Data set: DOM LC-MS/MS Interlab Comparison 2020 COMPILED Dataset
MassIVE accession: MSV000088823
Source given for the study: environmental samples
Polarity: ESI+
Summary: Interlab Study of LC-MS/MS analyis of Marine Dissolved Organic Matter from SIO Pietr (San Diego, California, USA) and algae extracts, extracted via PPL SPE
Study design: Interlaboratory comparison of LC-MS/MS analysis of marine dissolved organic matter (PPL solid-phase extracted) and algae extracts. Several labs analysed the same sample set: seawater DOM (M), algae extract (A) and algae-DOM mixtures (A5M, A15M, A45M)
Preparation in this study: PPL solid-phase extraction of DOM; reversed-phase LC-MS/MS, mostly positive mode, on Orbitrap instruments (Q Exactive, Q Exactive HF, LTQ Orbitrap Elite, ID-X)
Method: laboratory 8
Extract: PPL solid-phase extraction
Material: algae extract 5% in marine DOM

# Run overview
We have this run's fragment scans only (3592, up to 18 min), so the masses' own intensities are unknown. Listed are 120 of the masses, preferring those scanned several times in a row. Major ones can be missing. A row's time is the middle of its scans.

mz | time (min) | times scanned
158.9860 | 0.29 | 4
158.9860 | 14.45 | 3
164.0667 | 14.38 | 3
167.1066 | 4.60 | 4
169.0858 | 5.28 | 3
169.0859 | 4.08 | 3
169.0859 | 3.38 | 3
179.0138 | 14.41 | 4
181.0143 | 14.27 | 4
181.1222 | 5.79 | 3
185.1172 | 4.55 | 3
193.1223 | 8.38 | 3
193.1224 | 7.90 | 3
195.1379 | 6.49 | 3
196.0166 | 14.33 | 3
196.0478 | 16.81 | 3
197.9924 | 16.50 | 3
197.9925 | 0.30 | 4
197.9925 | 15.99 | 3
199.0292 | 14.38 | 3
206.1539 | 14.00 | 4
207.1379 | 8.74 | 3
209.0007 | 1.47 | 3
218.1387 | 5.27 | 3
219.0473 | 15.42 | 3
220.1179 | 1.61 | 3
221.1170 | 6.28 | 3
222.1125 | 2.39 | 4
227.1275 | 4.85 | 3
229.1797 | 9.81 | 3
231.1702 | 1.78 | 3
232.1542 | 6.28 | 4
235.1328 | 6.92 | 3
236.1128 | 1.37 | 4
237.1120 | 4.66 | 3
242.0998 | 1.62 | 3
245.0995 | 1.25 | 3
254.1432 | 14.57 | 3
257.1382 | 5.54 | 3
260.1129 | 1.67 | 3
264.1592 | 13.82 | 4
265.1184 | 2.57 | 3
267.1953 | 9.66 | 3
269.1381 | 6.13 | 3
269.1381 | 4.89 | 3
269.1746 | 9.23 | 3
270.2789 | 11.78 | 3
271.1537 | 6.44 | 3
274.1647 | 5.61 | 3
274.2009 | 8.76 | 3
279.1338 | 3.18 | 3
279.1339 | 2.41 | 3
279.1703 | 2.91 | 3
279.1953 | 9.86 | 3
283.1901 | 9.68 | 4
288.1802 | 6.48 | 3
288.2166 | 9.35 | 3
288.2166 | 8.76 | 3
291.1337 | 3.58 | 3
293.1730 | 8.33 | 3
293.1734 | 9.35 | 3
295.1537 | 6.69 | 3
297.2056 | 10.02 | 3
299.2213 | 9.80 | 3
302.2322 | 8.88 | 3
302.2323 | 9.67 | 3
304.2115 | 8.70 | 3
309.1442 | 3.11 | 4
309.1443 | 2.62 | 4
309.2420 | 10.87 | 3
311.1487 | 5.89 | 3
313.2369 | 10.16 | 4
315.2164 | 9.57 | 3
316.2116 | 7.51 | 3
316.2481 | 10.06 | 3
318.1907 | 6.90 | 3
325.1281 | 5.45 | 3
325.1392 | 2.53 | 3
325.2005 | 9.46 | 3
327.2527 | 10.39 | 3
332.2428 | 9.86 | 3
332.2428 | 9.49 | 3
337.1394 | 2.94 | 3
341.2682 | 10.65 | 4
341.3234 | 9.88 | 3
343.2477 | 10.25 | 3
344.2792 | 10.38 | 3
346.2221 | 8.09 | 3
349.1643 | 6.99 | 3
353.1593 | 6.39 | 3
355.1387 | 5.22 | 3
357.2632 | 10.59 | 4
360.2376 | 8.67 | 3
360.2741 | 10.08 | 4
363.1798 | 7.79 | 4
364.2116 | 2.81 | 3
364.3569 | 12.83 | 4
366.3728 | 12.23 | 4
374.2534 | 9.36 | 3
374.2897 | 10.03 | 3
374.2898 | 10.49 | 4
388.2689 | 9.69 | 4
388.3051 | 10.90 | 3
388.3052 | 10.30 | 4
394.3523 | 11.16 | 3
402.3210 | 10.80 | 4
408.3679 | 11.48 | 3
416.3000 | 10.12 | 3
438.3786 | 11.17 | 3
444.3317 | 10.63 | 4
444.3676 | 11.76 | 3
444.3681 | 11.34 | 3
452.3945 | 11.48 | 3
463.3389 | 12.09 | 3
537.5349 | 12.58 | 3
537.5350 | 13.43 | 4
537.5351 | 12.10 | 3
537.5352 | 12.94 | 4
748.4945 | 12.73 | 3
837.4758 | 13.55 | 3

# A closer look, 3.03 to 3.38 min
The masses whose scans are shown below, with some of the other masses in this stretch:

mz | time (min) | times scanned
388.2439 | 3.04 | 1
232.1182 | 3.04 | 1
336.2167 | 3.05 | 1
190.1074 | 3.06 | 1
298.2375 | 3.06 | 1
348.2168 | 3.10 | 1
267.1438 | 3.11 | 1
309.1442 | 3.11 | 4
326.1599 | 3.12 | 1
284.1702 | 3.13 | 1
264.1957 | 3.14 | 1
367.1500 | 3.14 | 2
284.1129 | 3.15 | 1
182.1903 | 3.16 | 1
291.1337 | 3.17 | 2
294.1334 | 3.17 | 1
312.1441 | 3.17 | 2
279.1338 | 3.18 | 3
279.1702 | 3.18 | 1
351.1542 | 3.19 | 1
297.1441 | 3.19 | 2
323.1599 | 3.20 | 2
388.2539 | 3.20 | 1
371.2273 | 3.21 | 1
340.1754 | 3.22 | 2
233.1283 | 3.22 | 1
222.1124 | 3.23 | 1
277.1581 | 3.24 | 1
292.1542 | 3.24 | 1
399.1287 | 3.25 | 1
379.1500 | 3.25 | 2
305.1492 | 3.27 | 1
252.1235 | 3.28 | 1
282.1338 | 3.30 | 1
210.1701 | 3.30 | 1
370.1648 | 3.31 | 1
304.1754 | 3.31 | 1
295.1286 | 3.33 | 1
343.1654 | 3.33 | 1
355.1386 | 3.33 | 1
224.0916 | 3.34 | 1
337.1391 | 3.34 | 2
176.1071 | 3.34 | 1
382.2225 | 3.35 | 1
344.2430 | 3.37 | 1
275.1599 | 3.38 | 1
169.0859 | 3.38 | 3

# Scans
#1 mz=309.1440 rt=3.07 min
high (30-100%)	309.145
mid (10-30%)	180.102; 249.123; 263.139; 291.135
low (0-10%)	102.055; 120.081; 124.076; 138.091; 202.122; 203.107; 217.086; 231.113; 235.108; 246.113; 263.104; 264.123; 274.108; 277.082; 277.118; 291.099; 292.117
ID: Likely formula C15H20N2O5 ([M+H]+, ion C15H21N2O5+). Estimated probability 0.83.
Peaks: 309.145 = precursor; 291.135 = C15H19N2O4+ loss of H2O; 274.108 = C15H16NO4+ loss of H2O + NH3; 264.123 = C14H18NO4+ loss of CH3NO; 263.139 = C14H19N2O3+ loss of CH2O2; 263.104 = C13H15N2O4+ loss of C2H6O; 249.123 = C13H17N2O3+ loss of C2H4O2; 246.113 = C14H16NO3+ loss of CH5NO2; 235.108 = C12H15N2O3+ loss of C3H6O2; 231.113 = C13H15N2O2+ loss of C2H6O3; 217.086 = C13H13O3+ loss of C2H8N2O2; 203.107 = C13H15O2+; 180.102 = C10H14NO2+; 138.091 = C8H12NO+; 124.076 = C7H10NO+; 120.081 = C8H10N+; 102.055 = C4H8NO2+
Candidates for C15H20N2O5 [M+H]+, with the chance of each: 0.05 COC(=O)C(Cc1ccccc1)NC(=O)C(N)CCC(=O)O; 0.04 COc1cc(C=CCNC(CCC(N)=O)C(=O)O)ccc1O; 0.04 COC(=O)C(Cc1ccccc1)NC(CCC(N)=O)C(=O)O (in silico); 0.87 not listed

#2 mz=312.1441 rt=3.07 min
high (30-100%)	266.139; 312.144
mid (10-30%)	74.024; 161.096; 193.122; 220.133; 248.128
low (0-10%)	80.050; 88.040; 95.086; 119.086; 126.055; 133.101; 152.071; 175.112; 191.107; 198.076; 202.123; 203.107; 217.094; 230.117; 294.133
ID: Level 2: 3-Pyrrolidineacetic acid, 2-carboxy-4-[(1Z,3E,5R)-5-carboxy-1-methyl-1,3-hexadien-1-yl]-, (2S,3S,4S)- | C15H21NO6 | [M+H]+ | CC(=CC=CC(C)C(=O)O)C1CNC(C(=O)O)C1CC(=O)O.
Peaks: 312.144 = precursor; 294.133 = C15H20NO5+ loss of H2O; 266.139 = C14H20NO4+ loss of CH2O2; 248.128 = C14H18NO3+ loss of CH2O2 + H2O; 230.117 = C14H16NO2+; 220.133 = C13H18NO2+ loss of C2H4O4; 203.107 = C13H15O2+; 202.123 = C13H16NO+; 198.076 = C9H12NO4+; 193.122 = C12H17O2+; 191.107 = C12H15O2+; 175.112 = C12H15O+; 161.096 = C11H13O+; 152.071 = C8H10NO2+; 133.101 = C10H13+; 126.055 = C6H8NO2+; 119.086 = C9H11+; 95.086 = C7H11+; 88.040 = C3H6NO2+; 80.050 = C5H6N+; 74.024 = C2H4NO2+

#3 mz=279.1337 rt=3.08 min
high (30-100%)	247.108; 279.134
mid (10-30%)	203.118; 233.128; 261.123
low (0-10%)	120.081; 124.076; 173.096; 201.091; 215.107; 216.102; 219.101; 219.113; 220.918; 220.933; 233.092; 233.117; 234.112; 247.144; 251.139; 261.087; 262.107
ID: Ion formula C14H19N2O4+; adduct and structure open. Estimated probability 0.91.
Peaks: 279.134 = precursor; 261.123 = C14H17N2O3+ loss of H2O; 251.139 = C13H19N2O3+ loss of CO; 247.108 = C13H15N2O3+ loss of CH4O; 234.112 = C13H16NO3+ loss of CH3NO; 233.128 = C13H17N2O2+ loss of CH2O2; 233.092 = C12H13N2O3+ loss of C2H6O; 219.113 = C12H15N2O2+ loss of C2H4O2; 219.101 = C13H15O3+ loss of CH4N2O; 216.102 = C13H14NO2+ loss of CH5NO2; 203.118 = C12H15N2O+ loss of C2H4O3; 201.091 = C13H13O2+ loss of CH6N2O2; 173.096 = C12H13O+; 124.076 = C7H10NO+; 120.081 = C8H10N+

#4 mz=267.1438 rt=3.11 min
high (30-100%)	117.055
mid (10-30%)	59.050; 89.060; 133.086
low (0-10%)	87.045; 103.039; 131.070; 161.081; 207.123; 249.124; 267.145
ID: Likely formula C11H22O7 ([M+H]+, ion C11H23O7+). Estimated probability 1.00.
Peaks: 267.145 = precursor; 161.081 = C7H13O4+; 133.086 = C6H13O3+; 117.055 = C5H9O3+; 89.060 = C4H9O2+; 59.050 = C3H7O+
Candidates for C11H22O7 [M+H]+, with the chance of each: 0.26 COC(=O)COCCOCCOCCOCCO; 0.74 not listed

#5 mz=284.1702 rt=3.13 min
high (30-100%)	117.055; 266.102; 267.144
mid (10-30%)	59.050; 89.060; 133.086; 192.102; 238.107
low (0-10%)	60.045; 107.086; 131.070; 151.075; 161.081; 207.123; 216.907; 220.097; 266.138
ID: Appears at about the same time as scan 4, and together they fit one molecule, C11H22O7, as [M+H]+ there and [M+NH4]+ here. The ion is then C11H26NO7+.
Peaks: 267.144 = C11H23O7+ loss of NH3; 151.075 = C9H11O2+; 133.086 = C6H13O3+; 117.055 = C5H9O3+; 107.086 = C8H11+; 89.060 = C4H9O2+; 59.050 = C3H7O+
Candidates for C11H22O7 [M+NH4]+, with the chance of each: 0.11 COC(=O)COCCOCCOCCOCCO; 0.89 not listed

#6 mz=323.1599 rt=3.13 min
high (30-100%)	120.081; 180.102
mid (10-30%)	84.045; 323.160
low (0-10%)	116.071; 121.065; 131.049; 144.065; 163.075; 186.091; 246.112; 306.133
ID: Ion formula C16H23N2O5+; adduct and structure open. Estimated probability 1.00. Likely class: Carboxylic acids and derivatives.
Peaks: 323.160 = precursor; 306.133 = C16H20NO5+ loss of NH3; 246.112 = C14H16NO3+ loss of C2H7NO2; 186.091 = C12H12NO+; 180.102 = C10H14NO2+; 163.075 = C10H11O2+; 144.065 = C6H10NO3+; 121.065 = C8H9O+; 120.081 = C8H10N+; 84.045 = C4H6NO+

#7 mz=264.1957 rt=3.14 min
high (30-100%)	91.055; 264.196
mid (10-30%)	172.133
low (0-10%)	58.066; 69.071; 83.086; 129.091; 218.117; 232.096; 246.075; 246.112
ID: Likely formula C16H26NO2 ([M]+, ion C16H26NO2+). Estimated probability 0.92.
Peaks: 264.196 = precursor; 172.133 = C9H18NO2+ loss of C7H8; 129.091 = C7H13O2+; 91.055 = C7H7+; 69.071 = C5H9+; 58.066 = C3H8N+
Candidates, with the chance of each: 0.21 COC(=O)CCCCC[N+](C)(C)Cc1ccccc1 as [M]+ (in silico); 0.09 methyl 6-[benzyl(ethyl)amino]hexanoate, CCN(CCCCCC(=O)OC)Cc1ccccc1 as [M+H]+; 0.70 not listed

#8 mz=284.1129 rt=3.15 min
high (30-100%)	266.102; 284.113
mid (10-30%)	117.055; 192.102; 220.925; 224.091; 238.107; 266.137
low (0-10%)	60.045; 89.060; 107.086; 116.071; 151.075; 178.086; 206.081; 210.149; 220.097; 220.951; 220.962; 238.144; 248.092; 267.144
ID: Likely formula C13H17NO6 ([M+H]+, ion C13H18NO6+). Estimated probability 0.96.
Peaks: 284.113 = precursor; 266.102 = C13H16NO5+ loss of H2O; 248.092 = C13H14NO4+ loss of 2 H2O; 238.107 = C12H16NO4+ loss of CH2O2; 224.091 = C11H14NO4+ loss of C2H4O2; 220.097 = C12H14NO3+ loss of CH2O2 + H2O; 206.081 = C11H12NO3+ loss of C2H6O3; 192.102 = C11H14NO2+ loss of C2H4O4; 178.086 = C10H12NO2+; 151.075 = C9H11O2+; 117.055 = C5H9O3+; 116.071 = C5H10NO2+; 107.086 = C8H11+; 89.060 = C4H9O2+; 60.045 = C2H6NO+

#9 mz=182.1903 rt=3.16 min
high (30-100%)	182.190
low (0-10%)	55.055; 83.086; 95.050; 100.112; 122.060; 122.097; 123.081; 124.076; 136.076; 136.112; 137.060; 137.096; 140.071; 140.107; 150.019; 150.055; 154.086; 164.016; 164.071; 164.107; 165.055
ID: Ion formula C12H24N+; adduct and structure open.

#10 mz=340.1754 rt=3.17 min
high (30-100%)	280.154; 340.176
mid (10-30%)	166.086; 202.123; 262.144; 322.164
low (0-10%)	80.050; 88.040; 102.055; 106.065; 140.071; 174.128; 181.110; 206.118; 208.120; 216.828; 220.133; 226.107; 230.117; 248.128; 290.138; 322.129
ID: Likely formula C17H25NO6 ([M+H]+, ion C17H26NO6+). Estimated probability 0.90.
Peaks: 340.176 = precursor; 280.154 = C15H22NO4+ loss of C2H4O2; 262.144 = C15H20NO3+ loss of C2H6O3; 248.128 = C14H18NO3+ loss of C3H8O3; 230.117 = C14H16NO2+; 226.107 = C11H16NO4+; 220.133 = C13H18NO2+; 206.118 = C12H16NO2+; 202.123 = C13H16NO+; 174.128 = C12H16N+; 166.086 = C9H12NO2+; 140.071 = C7H10NO2+; 106.065 = C7H8N+; 102.055 = C4H8NO2+; 88.040 = C3H6NO2+; 80.050 = C5H6N+

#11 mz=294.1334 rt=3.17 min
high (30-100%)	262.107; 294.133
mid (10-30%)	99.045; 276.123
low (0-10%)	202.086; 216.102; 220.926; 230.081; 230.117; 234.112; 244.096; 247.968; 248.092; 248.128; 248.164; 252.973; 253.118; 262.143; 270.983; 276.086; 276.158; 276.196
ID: Ion formula C15H20NO5+; adduct and structure open. Estimated probability 1.00.
Peaks: 294.133 = precursor; 276.123 = C15H18NO4+ loss of H2O; 262.107 = C14H16NO4+ loss of CH4O; 248.128 = C14H18NO3+ loss of CH2O2; 248.092 = C13H14NO4+ loss of C2H6O; 244.096 = C14H14NO3+; 234.112 = C13H16NO3+ loss of C2H4O2; 230.117 = C14H16NO2+ loss of CH2O2 + H2O; 230.081 = C13H12NO3+; 216.102 = C13H14NO2+ loss of C2H6O3; 202.086 = C12H12NO2+ loss of C3H8O3; 99.045 = C5H7O2+

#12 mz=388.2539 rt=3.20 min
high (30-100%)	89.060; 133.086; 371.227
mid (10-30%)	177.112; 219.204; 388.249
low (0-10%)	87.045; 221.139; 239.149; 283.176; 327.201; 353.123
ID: [M+NH4]+ of C16H34O9: Octaethylene glycol, OCCOCCOCCOCCOCCOCCOCCOCCO. Estimated probability 0.91.
Peaks: 371.227 = C16H35O9+ loss of NH3; 327.201 = C14H31O8+ from *OCCOCCOCCOCCOCCOCCOCCO; 177.112 = C8H17O4+ from *CCOCCOCCOCCO; 133.086 = C6H13O3+ from *CCOCCOCCO; 89.060 = C4H9O2+ from *CCOCCO
Candidates for C16H34O9 [M+NH4]+, with the chance of each: 0.91 Octaethylene glycol, OCCOCCOCCOCCOCCOCCOCCOCCO; 0.09 not listed

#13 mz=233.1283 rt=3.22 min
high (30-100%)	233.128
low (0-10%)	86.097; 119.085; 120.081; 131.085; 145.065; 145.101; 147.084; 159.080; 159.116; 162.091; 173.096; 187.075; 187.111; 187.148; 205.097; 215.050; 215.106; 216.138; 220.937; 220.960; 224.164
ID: Ion formula C13H17N2O2+; adduct and structure open. A better scan would help confirm this. Estimated probability 0.98.
Peaks: 233.128 = precursor; 205.097 = C11H13N2O2+ loss of C2H4; 187.075 = C12H11O2+ loss of CH6N2; 173.096 = C12H13O+ loss of CH4N2O; 162.091 = C10H12NO+ loss of C3H5NO; 159.116 = C12H15+ loss of CH2N2O2; 159.080 = C11H11O+ loss of C2H6N2O; 145.101 = C11H13+ loss of C2H4N2O2; 145.065 = C10H9O+ loss of C3H8N2O; 131.085 = C10H11+; 120.081 = C8H10N+; 119.085 = C9H11+; 86.097 = C5H12N+

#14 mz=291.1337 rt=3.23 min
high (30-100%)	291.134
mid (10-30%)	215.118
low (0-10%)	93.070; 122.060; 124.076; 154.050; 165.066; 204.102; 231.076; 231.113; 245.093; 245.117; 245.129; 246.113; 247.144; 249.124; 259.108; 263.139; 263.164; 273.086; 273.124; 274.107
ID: Ion formula C15H19N2O4+; adduct and structure open. Estimated probability 0.98.
Peaks: 291.134 = precursor; 274.107 = C15H16NO4+ loss of NH3; 273.124 = C15H17N2O3+ loss of H2O; 263.139 = C14H19N2O3+ loss of CO; 259.108 = C14H15N2O3+ loss of CH4O; 249.124 = C13H17N2O3+ loss of C2H2O; 247.144 = C14H19N2O2+ loss of CO2; 246.113 = C14H16NO3+ loss of CH3NO; 245.129 = C14H17N2O2+ loss of CH2O2; 245.093 = C13H13N2O3+ loss of C2H6O; 231.113 = C13H15N2O2+ loss of C2H4O2; 231.076 = C12H11N2O3+ loss of C3H8O; 215.118 = C13H15N2O+ loss of C2H4O3; 204.102 = C12H14NO2+ loss of C3H5NO2; 165.066 = C8H9N2O2+; 154.050 = C7H8NO3+; 124.076 = C7H10NO+; 122.060 = C7H8NO+; 93.070 = C7H9+

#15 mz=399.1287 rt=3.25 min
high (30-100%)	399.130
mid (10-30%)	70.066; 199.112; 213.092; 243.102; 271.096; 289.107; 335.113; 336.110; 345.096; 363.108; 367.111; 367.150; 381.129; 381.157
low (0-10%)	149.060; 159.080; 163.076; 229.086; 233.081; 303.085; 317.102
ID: Precursor loses 2 H2O to 363.108, CH2O2 + H2O to 335.113. By mass alone: 159.080 C11H11O+. No confident formula. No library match.

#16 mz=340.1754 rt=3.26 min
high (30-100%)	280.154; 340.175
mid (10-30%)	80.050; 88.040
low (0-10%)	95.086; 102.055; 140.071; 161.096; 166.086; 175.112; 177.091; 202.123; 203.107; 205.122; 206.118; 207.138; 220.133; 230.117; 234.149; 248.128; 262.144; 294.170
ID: Likely formula C17H25NO6 ([M+H]+, ion C17H26NO6+). Estimated probability 0.89. Likely class: Carboxylic acids and derivatives.
Peaks: 340.175 = precursor; 294.170 = C16H24NO4+ loss of CH2O2; 280.154 = C15H22NO4+ loss of C2H4O2; 262.144 = C15H20NO3+ loss of C2H6O3; 248.128 = C14H18NO3+ loss of C3H8O3; 234.149 = C14H20NO2+; 230.117 = C14H16NO2+; 220.133 = C13H18NO2+; 207.138 = C13H19O2+; 206.118 = C12H16NO2+; 205.122 = C13H17O2+; 203.107 = C13H15O2+; 202.123 = C13H16NO+; 177.091 = C11H13O2+; 175.112 = C12H15O+; 166.086 = C9H12NO2+; 161.096 = C11H13O+; 140.071 = C7H10NO2+; 102.055 = C4H8NO2+; 95.086 = C7H11+; 88.040 = C3H6NO2+; 80.050 = C5H6N+

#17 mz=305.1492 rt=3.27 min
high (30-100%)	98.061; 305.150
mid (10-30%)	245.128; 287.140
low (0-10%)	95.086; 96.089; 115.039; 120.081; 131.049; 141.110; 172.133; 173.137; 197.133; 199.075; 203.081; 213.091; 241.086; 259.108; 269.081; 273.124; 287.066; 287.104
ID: Tentative composition C16H21N2O4+. Estimated probability 0.72.
Peaks: 305.150 = precursor; 287.140 = C16H19N2O3+ loss of H2O; 273.124 = C15H17N2O3+ loss of CH4O; 259.108 = C14H15N2O3+ loss of C2H6O; 245.128 = C14H17N2O2+ loss of C2H4O2; 241.086 = C15H13O3+; 213.091 = C14H13O2+ loss of C2H8N2O2; 203.081 = C11H11N2O2+; 199.075 = C13H11O2+; 197.133 = C15H17+; 131.049 = C9H7O+; 120.081 = C8H10N+; 115.039 = C5H7O3+; 98.061 = C5H8NO+; 95.086 = C7H11+

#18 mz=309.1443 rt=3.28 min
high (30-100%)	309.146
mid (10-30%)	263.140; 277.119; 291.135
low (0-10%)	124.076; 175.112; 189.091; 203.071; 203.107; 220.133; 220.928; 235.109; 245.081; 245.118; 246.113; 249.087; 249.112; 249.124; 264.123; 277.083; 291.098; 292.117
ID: Ion formula C15H21N2O5+; adduct and structure open. Estimated probability 0.99.
Peaks: 309.146 = precursor; 291.135 = C15H19N2O4+ loss of H2O; 277.119 = C14H17N2O4+ loss of CH4O; 264.123 = C14H18NO4+ loss of CH3NO; 263.140 = C14H19N2O3+ loss of CH2O2; 249.124 = C13H17N2O3+ loss of C2H4O2; 249.112 = C14H17O4+ loss of CH4N2O; 249.087 = C12H13N2O4+ loss of C3H8O; 246.113 = C14H16NO3+ loss of CH5NO2; 245.081 = C14H13O4+; 235.109 = C12H15N2O3+ loss of C3H6O2; 220.133 = C13H18NO2+ loss of C2H3NO3; 203.107 = C13H15O2+; 203.071 = C12H11O3+; 189.091 = C12H13O2+; 175.112 = C12H15O+; 124.076 = C7H10NO+

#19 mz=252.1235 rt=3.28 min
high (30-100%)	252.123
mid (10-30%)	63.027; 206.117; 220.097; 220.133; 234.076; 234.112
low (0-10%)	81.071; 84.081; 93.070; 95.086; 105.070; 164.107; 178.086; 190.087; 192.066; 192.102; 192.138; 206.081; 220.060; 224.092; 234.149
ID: Ion formula C13H18NO4+; adduct and structure open. Estimated probability 0.99.
Peaks: 252.123 = precursor; 234.112 = C13H16NO3+ loss of H2O; 224.092 = C11H14NO4+ loss of C2H4; 220.097 = C12H14NO3+ loss of CH4O; 206.117 = C12H16NO2+ loss of CH2O2; 206.081 = C11H12NO3+ loss of C2H6O; 192.102 = C11H14NO2+ loss of C2H4O2; 192.066 = C10H10NO3+ loss of C3H8O; 190.087 = C11H12NO2+ loss of C2H6O2; 178.086 = C10H12NO2+ loss of C3H6O2; 164.107 = C10H14NO+ loss of C3H4O3; 105.070 = C8H9+; 95.086 = C7H11+; 93.070 = C7H9+; 84.081 = C5H10N+; 81.071 = C6H9+

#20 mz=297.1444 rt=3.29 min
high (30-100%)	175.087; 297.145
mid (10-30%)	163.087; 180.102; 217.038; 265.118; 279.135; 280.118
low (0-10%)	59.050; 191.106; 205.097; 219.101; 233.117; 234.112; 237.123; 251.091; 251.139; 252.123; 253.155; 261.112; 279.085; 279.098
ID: Ion formula C14H21N2O5+; adduct and structure open. Estimated probability 0.97.
Peaks: 297.145 = precursor; 280.118 = C14H18NO5+ loss of NH3; 279.135 = C14H19N2O4+ loss of H2O; 265.118 = C13H17N2O4+ loss of CH4O; 253.155 = C13H21N2O3+ loss of CO2; 252.123 = C13H18NO4+ loss of CH3NO; 251.139 = C13H19N2O3+ loss of CH2O2; 251.091 = C13H15O5+ loss of CH6N2; 237.123 = C12H17N2O3+ loss of C2H4O2; 205.097 = C11H13N2O2+ loss of C3H8O3; 191.106 = C12H15O2+; 180.102 = C10H14NO2+; 175.087 = C10H11N2O+; 163.087 = C9H11N2O+; 59.050 = C3H7O+

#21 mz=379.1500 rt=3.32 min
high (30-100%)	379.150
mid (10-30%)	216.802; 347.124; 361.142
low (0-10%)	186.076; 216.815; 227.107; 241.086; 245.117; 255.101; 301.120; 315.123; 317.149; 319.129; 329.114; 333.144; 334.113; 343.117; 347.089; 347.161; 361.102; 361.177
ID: Tentative composition C18H23N2O7+.

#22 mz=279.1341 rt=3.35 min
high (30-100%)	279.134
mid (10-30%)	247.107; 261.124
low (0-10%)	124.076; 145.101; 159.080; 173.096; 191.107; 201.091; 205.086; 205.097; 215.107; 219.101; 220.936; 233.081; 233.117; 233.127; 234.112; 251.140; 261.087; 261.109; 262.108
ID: Tentative composition C14H19N2O4+. A better scan would help confirm this. Estimated probability 0.87.
Peaks: 279.134 = precursor; 262.108 = C14H16NO4+ loss of NH3; 261.124 = C14H17N2O3+ loss of H2O; 251.140 = C13H19N2O3+ loss of CO; 234.112 = C13H16NO3+ loss of CH3NO; 233.081 = C13H13O4+ loss of CH6N2; 219.101 = C13H15O3+ loss of CH4N2O; 205.097 = C11H13N2O2+ loss of C3H6O2; 205.086 = C12H13O3+ loss of C2H6N2O; 201.091 = C13H13O2+ loss of CH6N2O2; 191.107 = C12H15O2+ loss of C2H4N2O2; 173.096 = C12H13O+; 159.080 = C11H11O+; 145.101 = C11H13+; 124.076 = C7H10NO+
Candidates for C14H18N2O4 [M+H]+, with the chance of each: 0.10 alpha-ribazole, Cc1cc2ncn(C3OC(CO)C(O)C3O)c2cc1C; 0.90 not listed

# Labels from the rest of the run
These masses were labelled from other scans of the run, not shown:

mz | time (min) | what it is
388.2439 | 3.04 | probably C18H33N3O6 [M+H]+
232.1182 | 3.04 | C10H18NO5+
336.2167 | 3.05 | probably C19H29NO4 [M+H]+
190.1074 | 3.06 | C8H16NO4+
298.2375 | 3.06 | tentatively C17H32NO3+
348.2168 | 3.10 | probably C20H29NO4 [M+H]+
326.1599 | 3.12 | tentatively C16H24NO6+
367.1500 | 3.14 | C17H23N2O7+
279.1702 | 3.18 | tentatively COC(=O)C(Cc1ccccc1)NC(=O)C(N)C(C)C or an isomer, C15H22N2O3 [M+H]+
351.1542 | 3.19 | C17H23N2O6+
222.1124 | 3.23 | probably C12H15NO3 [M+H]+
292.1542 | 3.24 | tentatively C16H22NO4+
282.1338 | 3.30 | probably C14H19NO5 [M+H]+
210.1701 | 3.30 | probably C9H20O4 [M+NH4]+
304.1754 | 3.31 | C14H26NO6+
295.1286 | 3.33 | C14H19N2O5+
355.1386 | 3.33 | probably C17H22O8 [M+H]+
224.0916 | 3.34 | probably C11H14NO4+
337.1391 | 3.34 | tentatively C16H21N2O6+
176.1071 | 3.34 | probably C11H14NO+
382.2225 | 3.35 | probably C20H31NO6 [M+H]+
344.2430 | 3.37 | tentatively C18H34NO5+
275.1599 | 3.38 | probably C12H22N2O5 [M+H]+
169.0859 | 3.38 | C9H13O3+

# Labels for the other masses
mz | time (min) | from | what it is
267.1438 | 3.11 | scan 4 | probably C11H22O7 [M+H]+
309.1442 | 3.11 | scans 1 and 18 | probably C15H20N2O5 [M+H]+
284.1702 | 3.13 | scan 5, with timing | probably [M+NH4]+ of the molecule that gives 267.1438 (C11H22O7)
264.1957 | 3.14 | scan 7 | probably C16H26NO2 [M]+
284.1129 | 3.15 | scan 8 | probably C13H17NO6 [M+H]+
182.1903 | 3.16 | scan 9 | probably C12H24N+
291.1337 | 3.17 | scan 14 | C15H19N2O4+
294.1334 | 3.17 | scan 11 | C15H20NO5+
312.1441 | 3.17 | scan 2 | putatively 3-Pyrrolidineacetic acid, 2-carboxy-4-[(1Z,3E,5R)-5-carboxy-1-methyl-1,3-hexadien-1-yl]-, (2S,3S,4S)-, C15H21NO6 [M+H]+
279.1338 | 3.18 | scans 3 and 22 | C14H19N2O4+
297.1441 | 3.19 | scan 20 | C14H21N2O5+
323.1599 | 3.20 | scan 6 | C16H23N2O5+
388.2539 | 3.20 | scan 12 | Octaethylene glycol, C16H34O9 [M+NH4]+, usually a lab contaminant
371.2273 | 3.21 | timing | probably [M+H]+ of the molecule that gives 388.2539 (Octaethylene glycol), usually a lab contaminant
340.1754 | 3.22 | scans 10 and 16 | probably C17H25NO6 [M+H]+
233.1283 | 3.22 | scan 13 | probably C13H17N2O2+
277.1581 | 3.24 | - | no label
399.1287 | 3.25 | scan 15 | no label
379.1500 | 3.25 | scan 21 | tentatively C18H23N2O7+
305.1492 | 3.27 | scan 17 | tentatively C16H21N2O4+
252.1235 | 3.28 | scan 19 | C13H18NO4+
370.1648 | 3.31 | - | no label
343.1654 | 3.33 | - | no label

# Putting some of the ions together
- At 3.11 min, 2 masses probably come from one molecule, C11H22O7: 267.1438 [M+H]+ and 284.1702 [M+NH4]+.
- At 3.20 min, 2 masses probably come from one molecule, Octaethylene glycol (C16H34O9), usually a lab contaminant: 388.2539 [M+NH4]+ and 371.2273 [M+H]+.